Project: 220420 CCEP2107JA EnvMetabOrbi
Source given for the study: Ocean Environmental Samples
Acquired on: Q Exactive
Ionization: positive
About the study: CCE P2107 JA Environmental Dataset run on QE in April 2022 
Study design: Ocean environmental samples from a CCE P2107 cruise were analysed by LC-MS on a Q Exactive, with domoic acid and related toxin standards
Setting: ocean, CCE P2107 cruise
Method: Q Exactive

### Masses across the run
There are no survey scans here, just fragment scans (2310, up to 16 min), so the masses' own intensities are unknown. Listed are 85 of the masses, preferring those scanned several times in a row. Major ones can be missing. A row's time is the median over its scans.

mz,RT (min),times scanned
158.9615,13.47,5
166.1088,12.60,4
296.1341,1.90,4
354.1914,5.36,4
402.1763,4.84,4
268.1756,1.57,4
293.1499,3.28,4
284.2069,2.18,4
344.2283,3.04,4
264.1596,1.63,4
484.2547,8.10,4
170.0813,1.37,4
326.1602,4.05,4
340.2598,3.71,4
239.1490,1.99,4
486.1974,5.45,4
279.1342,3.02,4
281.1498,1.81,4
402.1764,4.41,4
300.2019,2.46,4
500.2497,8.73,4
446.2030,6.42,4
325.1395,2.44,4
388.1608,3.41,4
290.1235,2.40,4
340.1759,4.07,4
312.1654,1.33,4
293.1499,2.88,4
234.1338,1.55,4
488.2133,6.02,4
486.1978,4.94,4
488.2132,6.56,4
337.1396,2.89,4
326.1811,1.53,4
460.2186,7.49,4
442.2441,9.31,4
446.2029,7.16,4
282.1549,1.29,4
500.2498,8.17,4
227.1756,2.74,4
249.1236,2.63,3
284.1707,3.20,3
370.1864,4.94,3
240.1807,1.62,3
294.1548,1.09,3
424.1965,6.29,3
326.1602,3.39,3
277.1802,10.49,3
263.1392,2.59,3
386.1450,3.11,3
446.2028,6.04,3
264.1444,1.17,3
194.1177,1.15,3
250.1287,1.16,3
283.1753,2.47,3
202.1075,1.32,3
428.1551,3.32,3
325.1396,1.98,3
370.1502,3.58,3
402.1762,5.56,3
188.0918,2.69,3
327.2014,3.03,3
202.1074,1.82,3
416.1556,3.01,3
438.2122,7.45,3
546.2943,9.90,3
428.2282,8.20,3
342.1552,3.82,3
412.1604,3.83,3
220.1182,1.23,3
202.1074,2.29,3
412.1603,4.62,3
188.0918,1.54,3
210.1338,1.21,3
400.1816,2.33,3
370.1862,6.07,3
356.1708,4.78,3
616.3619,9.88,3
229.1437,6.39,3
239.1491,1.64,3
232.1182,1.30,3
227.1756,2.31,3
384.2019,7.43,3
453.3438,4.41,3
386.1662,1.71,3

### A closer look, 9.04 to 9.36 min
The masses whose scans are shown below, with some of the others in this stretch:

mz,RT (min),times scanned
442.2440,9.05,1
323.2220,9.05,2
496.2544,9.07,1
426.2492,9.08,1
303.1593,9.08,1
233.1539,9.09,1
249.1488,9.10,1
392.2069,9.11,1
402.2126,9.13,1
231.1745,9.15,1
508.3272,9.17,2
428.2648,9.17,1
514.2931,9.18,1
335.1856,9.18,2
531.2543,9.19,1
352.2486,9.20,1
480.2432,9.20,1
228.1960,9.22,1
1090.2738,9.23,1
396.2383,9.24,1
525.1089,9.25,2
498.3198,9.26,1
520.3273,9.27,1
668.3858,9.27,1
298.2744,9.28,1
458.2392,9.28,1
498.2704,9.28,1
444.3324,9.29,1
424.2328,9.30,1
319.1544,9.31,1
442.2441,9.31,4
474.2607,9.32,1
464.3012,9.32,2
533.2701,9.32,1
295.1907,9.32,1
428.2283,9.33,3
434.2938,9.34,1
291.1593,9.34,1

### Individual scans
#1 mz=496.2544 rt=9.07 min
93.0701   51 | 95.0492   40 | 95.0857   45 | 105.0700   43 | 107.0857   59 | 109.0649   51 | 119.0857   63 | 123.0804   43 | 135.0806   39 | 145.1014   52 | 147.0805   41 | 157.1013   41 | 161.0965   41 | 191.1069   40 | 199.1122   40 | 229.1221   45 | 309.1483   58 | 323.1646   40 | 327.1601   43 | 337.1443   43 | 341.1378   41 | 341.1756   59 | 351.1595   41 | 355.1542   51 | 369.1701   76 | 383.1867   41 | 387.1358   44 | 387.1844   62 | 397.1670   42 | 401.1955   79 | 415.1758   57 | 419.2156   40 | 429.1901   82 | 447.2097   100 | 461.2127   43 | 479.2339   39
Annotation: The ion is C25H38NO9+. (p = 1.00).
Peaks:
429.1901 C24H29O7+
419.2156 C19H33NO9+•
415.1758 C23H27O7+
401.1955 C23H29O6+
383.1867 C23H27O5+
369.1701 C22H25O5+
351.1595 C22H23O4+
229.1221 C15H17O2+
199.1122 C14H15O+
191.1069 C12H15O2+
161.0965 C11H13O+
157.1013 C12H13+
147.0805 C10H11O+
145.1014 C11H13+
135.0806 C9H11O+
123.0804 C8H11O+
119.0857 C9H11+
109.0649 C7H9O+
107.0857 C8H11+
105.0700 C8H9+
95.0857 C7H11+
95.0492 C6H7O+
93.0701 C7H9+

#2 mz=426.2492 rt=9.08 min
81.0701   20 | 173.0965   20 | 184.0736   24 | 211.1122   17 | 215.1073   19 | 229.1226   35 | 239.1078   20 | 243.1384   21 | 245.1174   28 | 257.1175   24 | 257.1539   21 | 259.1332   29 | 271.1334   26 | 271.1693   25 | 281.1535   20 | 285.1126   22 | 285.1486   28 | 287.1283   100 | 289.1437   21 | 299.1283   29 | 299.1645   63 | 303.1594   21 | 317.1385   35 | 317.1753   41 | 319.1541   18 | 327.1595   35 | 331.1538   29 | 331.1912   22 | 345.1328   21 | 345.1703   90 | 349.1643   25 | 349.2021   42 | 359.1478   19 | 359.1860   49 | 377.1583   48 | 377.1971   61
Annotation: Likely formula C22H32O7 ([M+NH4]+, ion C22H36NO7+). (p = 0.94).
Peaks:
377.1971 C21H29O6+
359.1860 C21H27O5+
349.2021 C20H29O5+ (C2H7NO2 lost)
349.1643 C19H25O6+
345.1703 C20H25O5+
331.1912 C20H27O4+
331.1538 C19H23O5+
327.1595 C20H23O4+
317.1753 C19H25O4+
299.1645 C19H23O3+
281.1535 C19H21O2+
229.1226 C15H17O2+
215.1073 C14H15O2+
211.1122 C15H15O+
173.0965 C12H13O+
81.0701 C6H9+

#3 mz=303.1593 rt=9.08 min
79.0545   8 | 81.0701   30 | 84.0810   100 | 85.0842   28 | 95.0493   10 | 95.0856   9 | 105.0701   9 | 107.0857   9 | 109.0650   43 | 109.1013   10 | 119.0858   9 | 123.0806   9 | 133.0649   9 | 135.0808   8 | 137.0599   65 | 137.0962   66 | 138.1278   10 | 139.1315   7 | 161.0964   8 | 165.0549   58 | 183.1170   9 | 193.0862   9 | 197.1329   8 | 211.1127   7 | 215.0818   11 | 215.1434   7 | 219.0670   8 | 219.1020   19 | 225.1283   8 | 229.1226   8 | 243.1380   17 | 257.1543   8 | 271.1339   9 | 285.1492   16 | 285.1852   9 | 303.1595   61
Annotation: Losses from the precursor: H2O to 285.1492, C2H4O2 to 243.1380. Low-mass fragments fit 138.1278 C9H16N+, 137.0962 C9H13O+, 137.0599 C8H9O2+, 135.0808 C9H11O+, 123.0806 C8H11O+, 119.0858 C9H11+, 109.1013 C8H13+, 109.0650 C7H9O+, 107.0857 C8H11+, 105.0701 C8H9+, 95.0856 C7H11+, 95.0493 C6H7O+, 84.0810 C5H10N+, 81.0701 C6H9+, 79.0545 C6H7+. Commonly read as 84.0810 (lysine or pipecolate immonium), though other structures fit.

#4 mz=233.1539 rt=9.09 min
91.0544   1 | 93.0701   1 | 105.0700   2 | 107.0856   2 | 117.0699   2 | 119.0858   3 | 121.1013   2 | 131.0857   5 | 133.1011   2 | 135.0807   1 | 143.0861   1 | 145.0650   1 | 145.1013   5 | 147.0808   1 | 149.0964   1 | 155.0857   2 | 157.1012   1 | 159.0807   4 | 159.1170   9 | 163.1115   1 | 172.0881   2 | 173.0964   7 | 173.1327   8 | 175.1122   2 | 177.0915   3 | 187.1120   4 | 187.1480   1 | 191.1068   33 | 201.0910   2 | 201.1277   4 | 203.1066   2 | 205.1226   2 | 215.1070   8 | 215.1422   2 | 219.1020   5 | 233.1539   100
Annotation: The ion is C15H21O2+. (p = 0.99).
Peaks:
233.1539 precursor
205.1226 C13H17O2+ (C2H4 lost)
203.1066 C13H15O2+ (C2H6 lost)
201.1277 C14H17O+ (CH4O lost)
191.1068 C12H15O2+ (C3H6 lost)
187.1480 C14H19+ (CH2O2 lost)
187.1120 C13H15O+ (C2H6O lost)
177.0915 C11H13O2+ (C4H8 lost)
175.1122 C12H15O+ (C3H6O lost)
173.1327 C13H17+ (C2H4O2 lost)
173.0964 C12H13O+ (C3H8O lost)
159.1170 C12H15+ (C3H6O2 lost)
159.0807 C11H11O+ (C4H10O lost)
157.1012 C12H13+ (C3H8O2 lost)
155.0857 C12H11+
149.0964 C10H13O+ (C5H8O lost)
145.1013 C11H13+ (C4H8O2 lost)
145.0650 C10H9O+ (C5H12O lost)
135.0807 C9H11O+ (C6H10O lost)
133.1011 C10H13+
131.0857 C10H11+
121.1013 C9H13+
119.0858 C9H11+
117.0699 C9H9+
107.0856 C8H11+
105.0700 C8H9+
93.0701 C7H9+
91.0544 C7H7+

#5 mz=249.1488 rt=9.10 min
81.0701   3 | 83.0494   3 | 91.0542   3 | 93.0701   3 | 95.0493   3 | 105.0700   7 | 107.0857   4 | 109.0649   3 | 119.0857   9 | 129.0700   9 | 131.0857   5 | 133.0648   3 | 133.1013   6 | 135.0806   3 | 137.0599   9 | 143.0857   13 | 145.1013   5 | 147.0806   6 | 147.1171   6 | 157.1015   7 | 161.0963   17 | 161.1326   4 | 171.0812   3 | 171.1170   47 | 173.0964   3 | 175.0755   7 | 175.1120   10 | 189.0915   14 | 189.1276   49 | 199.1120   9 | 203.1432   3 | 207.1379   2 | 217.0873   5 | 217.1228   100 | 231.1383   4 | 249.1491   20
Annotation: The ion is C15H21O3+. (p = 1.00).
Peaks:
249.1491 precursor
217.1228 C14H17O2+ (CH4O lost)
199.1120 C14H15O+
189.1276 C13H17O+ (C2H4O2 lost)
189.0915 C12H13O2+ (C3H8O lost)
175.1120 C12H15O+ (C3H6O2 lost)
175.0755 C11H11O2+ (C4H10O lost)
171.1170 C13H15+ (C2H6O3 lost)
161.1326 C12H17+ (C3H4O3 lost)
161.0963 C11H13O+ (C4H8O2 lost)
157.1015 C12H13+ (C3H8O3 lost)
147.1171 C11H15+
147.0806 C10H11O+
145.1013 C11H13+
143.0857 C11H11+
137.0599 C8H9O2+
133.1013 C10H13+
131.0857 C10H11+
129.0700 C10H9+
119.0857 C9H11+
107.0857 C8H11+
105.0700 C8H9+

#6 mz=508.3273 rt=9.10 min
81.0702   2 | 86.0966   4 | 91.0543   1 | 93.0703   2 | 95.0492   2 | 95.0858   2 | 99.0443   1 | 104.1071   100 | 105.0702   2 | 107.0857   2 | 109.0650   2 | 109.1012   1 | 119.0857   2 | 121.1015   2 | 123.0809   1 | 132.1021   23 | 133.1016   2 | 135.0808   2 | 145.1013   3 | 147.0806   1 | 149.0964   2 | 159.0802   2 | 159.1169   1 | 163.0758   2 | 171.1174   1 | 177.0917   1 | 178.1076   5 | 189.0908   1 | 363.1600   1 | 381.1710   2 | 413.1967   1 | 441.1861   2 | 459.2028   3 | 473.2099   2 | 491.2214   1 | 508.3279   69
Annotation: Tentatively CCC=CCC=CCC=CCC=CCC=CCC(=O)OCC(O)COC(OCC[N+](C)(C)C)C(=O)[O-] or a related isomer (C28H45NO7, [M+H]+). (p = 0.68).
Peaks:
508.3279 precursor
178.1076 C7H16NO4+
132.1021 C6H14NO2+
104.1071 C5H14NO+
86.0966 C5H12N+

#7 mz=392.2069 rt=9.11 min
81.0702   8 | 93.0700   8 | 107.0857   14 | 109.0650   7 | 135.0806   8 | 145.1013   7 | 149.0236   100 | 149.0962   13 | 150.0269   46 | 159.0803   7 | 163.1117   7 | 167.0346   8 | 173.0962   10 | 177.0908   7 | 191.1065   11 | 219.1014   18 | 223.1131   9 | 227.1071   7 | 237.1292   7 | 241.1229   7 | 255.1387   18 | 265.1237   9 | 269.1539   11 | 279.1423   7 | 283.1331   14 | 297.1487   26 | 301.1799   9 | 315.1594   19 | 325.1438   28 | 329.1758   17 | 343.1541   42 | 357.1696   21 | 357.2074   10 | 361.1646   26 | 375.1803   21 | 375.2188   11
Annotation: Likely formula C21H26O6 ([M+NH4]+, ion C21H30NO6+). (p = 0.96).
Peaks:
375.1803 C21H27O6+ (NH3 lost)
361.1646 C20H25O6+ (CH5N lost)
357.1696 C21H25O5+ (H2O + NH3 lost)
343.1541 C20H23O5+
329.1758 C20H25O4+ (CH5NO2 lost)
325.1438 C20H21O4+
315.1594 C19H23O4+ (C2H7NO2 lost)
301.1799 C19H25O3+ (C2H5NO3 lost)
297.1487 C19H21O3+
283.1331 C18H19O3+
269.1539 C18H21O2+
255.1387 C17H19O2+
241.1229 C16H17O2+
227.1071 C15H15O2+
219.1014 C13H15O3+
191.1065 C12H15O2+
177.0908 C11H13O2+
173.0962 C12H13O+
167.0346 C8H7O4+
163.1117 C11H15O+
159.0803 C11H11O+
149.0962 C10H13O+
149.0236 C8H5O3+
145.1013 C11H13+
135.0806 C9H11O+
109.0650 C7H9O+
107.0857 C8H11+
93.0700 C7H9+
81.0702 C6H9+

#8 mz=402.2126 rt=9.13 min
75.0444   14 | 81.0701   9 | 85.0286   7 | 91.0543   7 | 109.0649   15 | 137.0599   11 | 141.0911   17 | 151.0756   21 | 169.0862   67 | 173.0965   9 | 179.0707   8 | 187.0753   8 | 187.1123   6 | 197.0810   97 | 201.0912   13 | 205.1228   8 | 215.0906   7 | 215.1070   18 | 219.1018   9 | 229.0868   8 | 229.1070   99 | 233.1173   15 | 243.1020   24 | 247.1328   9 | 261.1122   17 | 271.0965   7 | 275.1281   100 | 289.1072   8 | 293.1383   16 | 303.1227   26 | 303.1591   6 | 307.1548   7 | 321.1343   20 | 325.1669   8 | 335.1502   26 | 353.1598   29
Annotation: Likely formula C19H28O8 ([M+NH4]+, ion C19H32NO8+). (p = 0.98).
Peaks:
353.1598 C18H25O7+
335.1502 C18H23O6+
321.1343 C17H21O6+
307.1548 C17H23O5+
303.1591 C18H23O4+
303.1227 C17H19O5+
293.1383 C16H21O5+
289.1072 C16H17O5+
275.1281 C16H19O4+
271.0965 C16H15O4+
229.1070 C11H17O5+
219.1018 C13H15O3+
215.1070 C14H15O2+
205.1228 C13H17O2+
201.0912 C13H13O2+
197.0810 C10H13O4+
187.1123 C13H15O+
187.0753 C12H11O2+
179.0707 C10H11O3+
173.0965 C12H13O+
169.0862 C9H13O3+
151.0756 C9H11O2+
141.0911 C8H13O2+
137.0599 C8H9O2+
109.0649 C7H9O+
91.0543 C7H7+
85.0286 C4H5O2+
81.0701 C6H9+
75.0444 C3H7O2+

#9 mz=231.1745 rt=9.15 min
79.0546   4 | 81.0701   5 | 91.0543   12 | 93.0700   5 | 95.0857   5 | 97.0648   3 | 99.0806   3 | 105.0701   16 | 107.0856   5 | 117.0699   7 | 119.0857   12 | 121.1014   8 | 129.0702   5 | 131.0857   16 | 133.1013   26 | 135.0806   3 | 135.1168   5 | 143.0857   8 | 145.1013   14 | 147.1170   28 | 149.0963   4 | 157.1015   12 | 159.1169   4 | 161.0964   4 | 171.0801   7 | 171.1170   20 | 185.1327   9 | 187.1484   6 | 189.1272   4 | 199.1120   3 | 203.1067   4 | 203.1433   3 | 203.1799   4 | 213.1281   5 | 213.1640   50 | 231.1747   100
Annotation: The ion is C16H23O+. (p = 1.00).
Peaks:
231.1747 precursor
213.1640 C16H21+ (H2O lost)
203.1799 C15H23+ (CO lost)
203.1433 C14H19O+ (C2H4 lost)
189.1272 C13H17O+ (C3H6 lost)
187.1484 C14H19+ (C2H4O lost)
185.1327 C14H17+ (C2H6O lost)
171.1170 C13H15+ (C3H8O lost)
161.0964 C11H13O+ (C5H10 lost)
159.1169 C12H15+ (C4H8O lost)
157.1015 C12H13+ (C4H10O lost)
149.0963 C10H13O+ (C6H10 lost)
147.1170 C11H15+ (C5H8O lost)
145.1013 C11H13+ (C5H10O lost)
143.0857 C11H11+ (C5H12O lost)
135.1168 C10H15+ (C6H8O lost)
135.0806 C9H11O+ (C7H12 lost)
133.1013 C10H13+ (C6H10O lost)
131.0857 C10H11+
129.0702 C10H9+
121.1014 C9H13+
119.0857 C9H11+
117.0699 C9H9+
107.0856 C8H11+
105.0701 C8H9+
99.0806 C6H11O+
97.0648 C6H9O+
95.0857 C7H11+
93.0700 C7H9+
91.0543 C7H7+
81.0701 C6H9+
79.0546 C6H7+

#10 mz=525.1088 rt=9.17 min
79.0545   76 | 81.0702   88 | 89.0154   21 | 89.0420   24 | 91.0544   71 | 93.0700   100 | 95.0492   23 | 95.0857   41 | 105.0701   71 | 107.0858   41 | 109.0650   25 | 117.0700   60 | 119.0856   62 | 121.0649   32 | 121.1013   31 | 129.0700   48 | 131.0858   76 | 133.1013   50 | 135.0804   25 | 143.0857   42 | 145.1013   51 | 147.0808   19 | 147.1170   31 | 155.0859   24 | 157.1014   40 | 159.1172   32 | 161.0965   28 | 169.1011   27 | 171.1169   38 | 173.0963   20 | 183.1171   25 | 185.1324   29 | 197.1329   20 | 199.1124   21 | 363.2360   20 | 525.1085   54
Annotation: Formula only (level 4): ion C19H25O17+; adduct uncertain.
Peaks:
525.1085 precursor
199.1124 C14H15O+
185.1324 C14H17+
183.1171 C14H15+
173.0963 C12H13O+
171.1169 C13H15+
169.1011 C13H13+
161.0965 C11H13O+
159.1172 C12H15+
157.1014 C12H13+
155.0859 C12H11+
147.1170 C11H15+
147.0808 C10H11O+
145.1013 C11H13+
143.0857 C11H11+
135.0804 C9H11O+
133.1013 C10H13+
131.0858 C10H11+
129.0700 C10H9+
121.1013 C9H13+
121.0649 C8H9O+
119.0856 C9H11+
117.0700 C9H9+
109.0650 C7H9O+
107.0858 C8H11+
105.0701 C8H9+
95.0857 C7H11+
95.0492 C6H7O+
93.0700 C7H9+
91.0544 C7H7+
81.0702 C6H9+
79.0545 C6H7+

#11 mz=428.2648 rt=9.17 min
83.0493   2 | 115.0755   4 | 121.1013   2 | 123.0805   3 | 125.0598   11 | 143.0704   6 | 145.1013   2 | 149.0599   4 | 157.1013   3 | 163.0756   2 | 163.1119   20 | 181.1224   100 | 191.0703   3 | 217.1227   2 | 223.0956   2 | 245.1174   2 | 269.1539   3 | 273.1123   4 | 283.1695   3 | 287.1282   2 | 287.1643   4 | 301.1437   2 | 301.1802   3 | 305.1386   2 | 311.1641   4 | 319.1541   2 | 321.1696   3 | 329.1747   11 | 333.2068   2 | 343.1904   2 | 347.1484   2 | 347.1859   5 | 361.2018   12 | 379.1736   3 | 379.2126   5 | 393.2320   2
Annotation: Likely formula C22H34O7 ([M+NH4]+, ion C22H38NO7+). (p = 0.88).
Peaks:
379.2126 C21H31O6+
361.2018 C21H29O5+
347.1859 C20H27O5+
329.1747 C20H25O4+
181.1224 C11H17O2+
163.1119 C11H15O+
143.0704 C7H11O3+
125.0598 C7H9O2+

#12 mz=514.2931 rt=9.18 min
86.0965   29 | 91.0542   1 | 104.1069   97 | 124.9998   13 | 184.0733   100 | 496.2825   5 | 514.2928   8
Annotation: Lipid: LPC 18:5 (C26H44NO7P, [M+H]+).
Peaks:
514.2928 precursor
496.2825 C26H43NO6P+ (H2O lost)
184.0733 C5H15NO4P+
124.9998 C2H6O4P+
104.1069 C5H14NO+
86.0965 C5H12N+

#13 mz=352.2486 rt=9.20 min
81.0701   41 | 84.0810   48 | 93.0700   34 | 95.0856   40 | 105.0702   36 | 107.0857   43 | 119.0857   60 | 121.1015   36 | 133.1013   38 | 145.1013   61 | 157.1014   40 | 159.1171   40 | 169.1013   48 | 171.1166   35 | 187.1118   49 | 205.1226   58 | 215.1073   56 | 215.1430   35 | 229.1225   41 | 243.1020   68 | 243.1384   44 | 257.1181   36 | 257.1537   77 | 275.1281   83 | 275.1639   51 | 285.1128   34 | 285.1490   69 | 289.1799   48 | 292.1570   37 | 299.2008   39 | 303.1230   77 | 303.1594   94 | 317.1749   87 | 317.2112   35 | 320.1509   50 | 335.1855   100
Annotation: The ion is C20H34NO4+. (p = 0.96).
Peaks:
317.2112 C20H29O3+ (H2O + NH3 lost)
299.2008 C20H27O2+ (2 H2O + NH3 lost)
289.1799 C18H25O3+
275.1639 C17H23O3+
257.1537 C17H21O2+
205.1226 C13H17O2+
187.1118 C13H15O+
171.1166 C13H15+
169.1013 C13H13+
159.1171 C12H15+
157.1014 C12H13+
145.1013 C11H13+
133.1013 C10H13+
121.1015 C9H13+
119.0857 C9H11+
107.0857 C8H11+
105.0702 C8H9+
95.0856 C7H11+
93.0700 C7H9+
81.0701 C6H9+

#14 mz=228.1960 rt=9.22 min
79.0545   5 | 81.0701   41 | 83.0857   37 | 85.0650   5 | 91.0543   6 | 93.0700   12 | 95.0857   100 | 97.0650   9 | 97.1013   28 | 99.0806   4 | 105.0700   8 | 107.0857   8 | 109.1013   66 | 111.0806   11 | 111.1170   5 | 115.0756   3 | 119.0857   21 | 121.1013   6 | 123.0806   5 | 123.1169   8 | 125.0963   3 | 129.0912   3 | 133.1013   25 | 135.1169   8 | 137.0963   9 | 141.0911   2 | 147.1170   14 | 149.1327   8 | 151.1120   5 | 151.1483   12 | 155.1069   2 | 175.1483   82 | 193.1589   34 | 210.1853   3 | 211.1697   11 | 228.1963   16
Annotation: The ion is C13H26NO2+. (p = 1.00). Likely class: Fatty Acyls.
Peaks:
228.1963 precursor
211.1697 C13H23O2+ (NH3 lost)
193.1589 C13H21O+ (H2O + NH3 lost)
175.1483 C13H19+ (2 H2O + NH3 lost)
151.1483 C11H19+ (C2H7NO2 lost)
151.1120 C10H15O+
149.1327 C11H17+
147.1170 C11H15+
135.1169 C10H15+
133.1013 C10H13+
123.1169 C9H15+
123.0806 C8H11O+
121.1013 C9H13+
119.0857 C9H11+
111.1170 C8H15+
111.0806 C7H11O+
109.1013 C8H13+
107.0857 C8H11+
105.0700 C8H9+
97.1013 C7H13+
97.0650 C6H9O+
95.0857 C7H11+
93.0700 C7H9+
91.0543 C7H7+
85.0650 C5H9O+
83.0857 C6H11+
81.0701 C6H9+
79.0545 C6H7+

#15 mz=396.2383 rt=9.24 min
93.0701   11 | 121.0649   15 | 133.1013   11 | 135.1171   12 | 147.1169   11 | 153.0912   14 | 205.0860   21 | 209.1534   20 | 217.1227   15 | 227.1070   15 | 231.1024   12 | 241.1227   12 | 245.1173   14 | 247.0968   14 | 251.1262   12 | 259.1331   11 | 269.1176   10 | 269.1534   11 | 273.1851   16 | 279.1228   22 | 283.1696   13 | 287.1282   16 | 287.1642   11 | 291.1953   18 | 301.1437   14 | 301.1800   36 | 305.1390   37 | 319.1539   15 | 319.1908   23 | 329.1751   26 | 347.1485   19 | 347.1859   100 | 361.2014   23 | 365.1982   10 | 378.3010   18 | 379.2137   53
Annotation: Likely formula C21H30O6 ([M+NH4]+, ion C21H34NO6+). (p = 0.96).
Peaks:
361.2014 C21H29O5+ (H2O + NH3 lost)
347.1859 C20H27O5+
329.1751 C20H25O4+
319.1908 C19H27O4+ (C2H7NO2 lost)
319.1539 C18H23O5+
301.1800 C19H25O3+
301.1437 C18H21O4+
291.1953 C18H27O3+
287.1642 C18H23O3+
283.1696 C19H23O2+
279.1228 C15H19O5+
273.1851 C18H25O2+
269.1534 C18H21O2+
217.1227 C14H17O2+
209.1534 C13H21O2+
205.0860 C12H13O3+
153.0912 C9H13O2+
147.1169 C11H15+
135.1171 C10H15+
133.1013 C10H13+
121.0649 C8H9O+
93.0701 C7H9+

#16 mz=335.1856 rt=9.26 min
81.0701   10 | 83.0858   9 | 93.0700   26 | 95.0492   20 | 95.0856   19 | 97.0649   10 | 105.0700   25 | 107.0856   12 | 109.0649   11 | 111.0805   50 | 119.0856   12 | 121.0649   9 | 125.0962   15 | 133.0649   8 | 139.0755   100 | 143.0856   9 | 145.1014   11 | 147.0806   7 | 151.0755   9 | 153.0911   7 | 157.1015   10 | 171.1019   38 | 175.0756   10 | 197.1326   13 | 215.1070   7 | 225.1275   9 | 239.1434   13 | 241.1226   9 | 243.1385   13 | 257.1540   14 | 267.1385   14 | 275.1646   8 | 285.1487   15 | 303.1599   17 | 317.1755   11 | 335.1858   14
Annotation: The ion is C19H27O5+. (p = 1.00).
Peaks:
335.1858 precursor
317.1755 C19H25O4+ (H2O lost)
303.1599 C18H23O4+ (CH4O lost)
285.1487 C18H21O3+
275.1646 C17H23O3+ (C2H4O2 lost)
267.1385 C18H19O2+
257.1540 C17H21O2+ (C2H6O3 lost)
243.1385 C16H19O2+ (C3H8O3 lost)
241.1226 C16H17O2+
239.1434 C17H19O+
225.1275 C16H17O+
215.1070 C14H15O2+
197.1326 C15H17+
175.0756 C11H11O2+
171.1019 C9H15O3+
157.1015 C12H13+
153.0911 C9H13O2+
151.0755 C9H11O2+
147.0806 C10H11O+
145.1014 C11H13+
143.0856 C11H11+
139.0755 C8H11O2+
133.0649 C9H9O+
125.0962 C8H13O+
121.0649 C8H9O+
119.0856 C9H11+
111.0805 C7H11O+
109.0649 C7H9O+
107.0856 C8H11+
105.0700 C8H9+
97.0649 C6H9O+
95.0856 C7H11+
95.0492 C6H7O+
93.0700 C7H9+
83.0858 C6H11+
81.0701 C6H9+

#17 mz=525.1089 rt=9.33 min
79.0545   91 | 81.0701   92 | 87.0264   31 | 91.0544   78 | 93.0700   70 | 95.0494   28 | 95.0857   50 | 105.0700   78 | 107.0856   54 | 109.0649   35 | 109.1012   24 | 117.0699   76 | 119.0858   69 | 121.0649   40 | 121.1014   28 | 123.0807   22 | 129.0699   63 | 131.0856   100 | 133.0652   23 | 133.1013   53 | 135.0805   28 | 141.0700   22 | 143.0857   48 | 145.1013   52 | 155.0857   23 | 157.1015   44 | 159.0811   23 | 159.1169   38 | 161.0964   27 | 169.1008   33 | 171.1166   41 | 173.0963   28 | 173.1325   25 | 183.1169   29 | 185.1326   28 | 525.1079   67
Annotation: Precursor ion composition C19H25O17+; no structure assigned.
Peaks:
525.1079 precursor
185.1326 C14H17+
183.1169 C14H15+
173.1325 C13H17+
173.0963 C12H13O+
171.1166 C13H15+
169.1008 C13H13+
161.0964 C11H13O+
159.1169 C12H15+
159.0811 C11H11O+
157.1015 C12H13+
155.0857 C12H11+
145.1013 C11H13+
143.0857 C11H11+
141.0700 C11H9+
135.0805 C9H11O+
133.1013 C10H13+
133.0652 C9H9O+
131.0856 C10H11+
129.0699 C10H9+
123.0807 C8H11O+
121.1014 C9H13+
121.0649 C8H9O+
119.0858 C9H11+
117.0699 C9H9+
109.1012 C8H13+
109.0649 C7H9O+
107.0856 C8H11+
105.0700 C8H9+
95.0857 C7H11+
95.0494 C6H7O+
93.0700 C7H9+
91.0544 C7H7+
81.0701 C6H9+
79.0545 C6H7+

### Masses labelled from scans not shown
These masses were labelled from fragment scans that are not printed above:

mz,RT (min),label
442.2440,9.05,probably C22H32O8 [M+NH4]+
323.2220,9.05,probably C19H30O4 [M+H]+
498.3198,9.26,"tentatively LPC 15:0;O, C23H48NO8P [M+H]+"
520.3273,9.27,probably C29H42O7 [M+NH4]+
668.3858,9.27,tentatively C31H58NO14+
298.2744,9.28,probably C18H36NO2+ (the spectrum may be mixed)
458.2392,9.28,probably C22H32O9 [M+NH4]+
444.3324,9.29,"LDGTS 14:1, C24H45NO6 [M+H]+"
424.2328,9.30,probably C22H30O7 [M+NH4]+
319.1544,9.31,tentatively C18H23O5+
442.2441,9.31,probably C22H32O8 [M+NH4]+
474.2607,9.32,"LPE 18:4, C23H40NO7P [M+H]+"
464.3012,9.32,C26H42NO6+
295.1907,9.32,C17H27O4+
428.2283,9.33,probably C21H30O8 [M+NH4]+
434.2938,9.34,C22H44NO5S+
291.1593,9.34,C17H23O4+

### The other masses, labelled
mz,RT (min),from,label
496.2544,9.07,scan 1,C25H38NO9+
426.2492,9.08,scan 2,probably C22H32O7 [M+NH4]+
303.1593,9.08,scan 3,not assigned
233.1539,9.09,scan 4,C15H21O2+
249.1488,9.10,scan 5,C15H21O3+
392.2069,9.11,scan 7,probably C21H26O6 [M+NH4]+
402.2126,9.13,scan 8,probably C19H28O8 [M+NH4]+
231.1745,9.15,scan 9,C16H23O+
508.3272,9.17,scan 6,"tentatively CCC=CCC=CCC=CCC=CCC=CCC(=O)OCC(O)COC(OCC[N+](C)(C)C)C(=O)[O-] or an isomer, C28H45NO7 [M+H]+"
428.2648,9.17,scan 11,probably C22H34O7 [M+NH4]+
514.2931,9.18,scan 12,"LPC 18:5, C26H44NO7P [M+H]+"
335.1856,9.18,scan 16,C19H27O5+
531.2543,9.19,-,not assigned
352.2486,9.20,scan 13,C20H34NO4+
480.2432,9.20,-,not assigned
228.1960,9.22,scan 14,C13H26NO2+
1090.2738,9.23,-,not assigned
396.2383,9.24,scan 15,probably C21H30O6 [M+NH4]+
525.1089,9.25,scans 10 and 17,C19H25O17+
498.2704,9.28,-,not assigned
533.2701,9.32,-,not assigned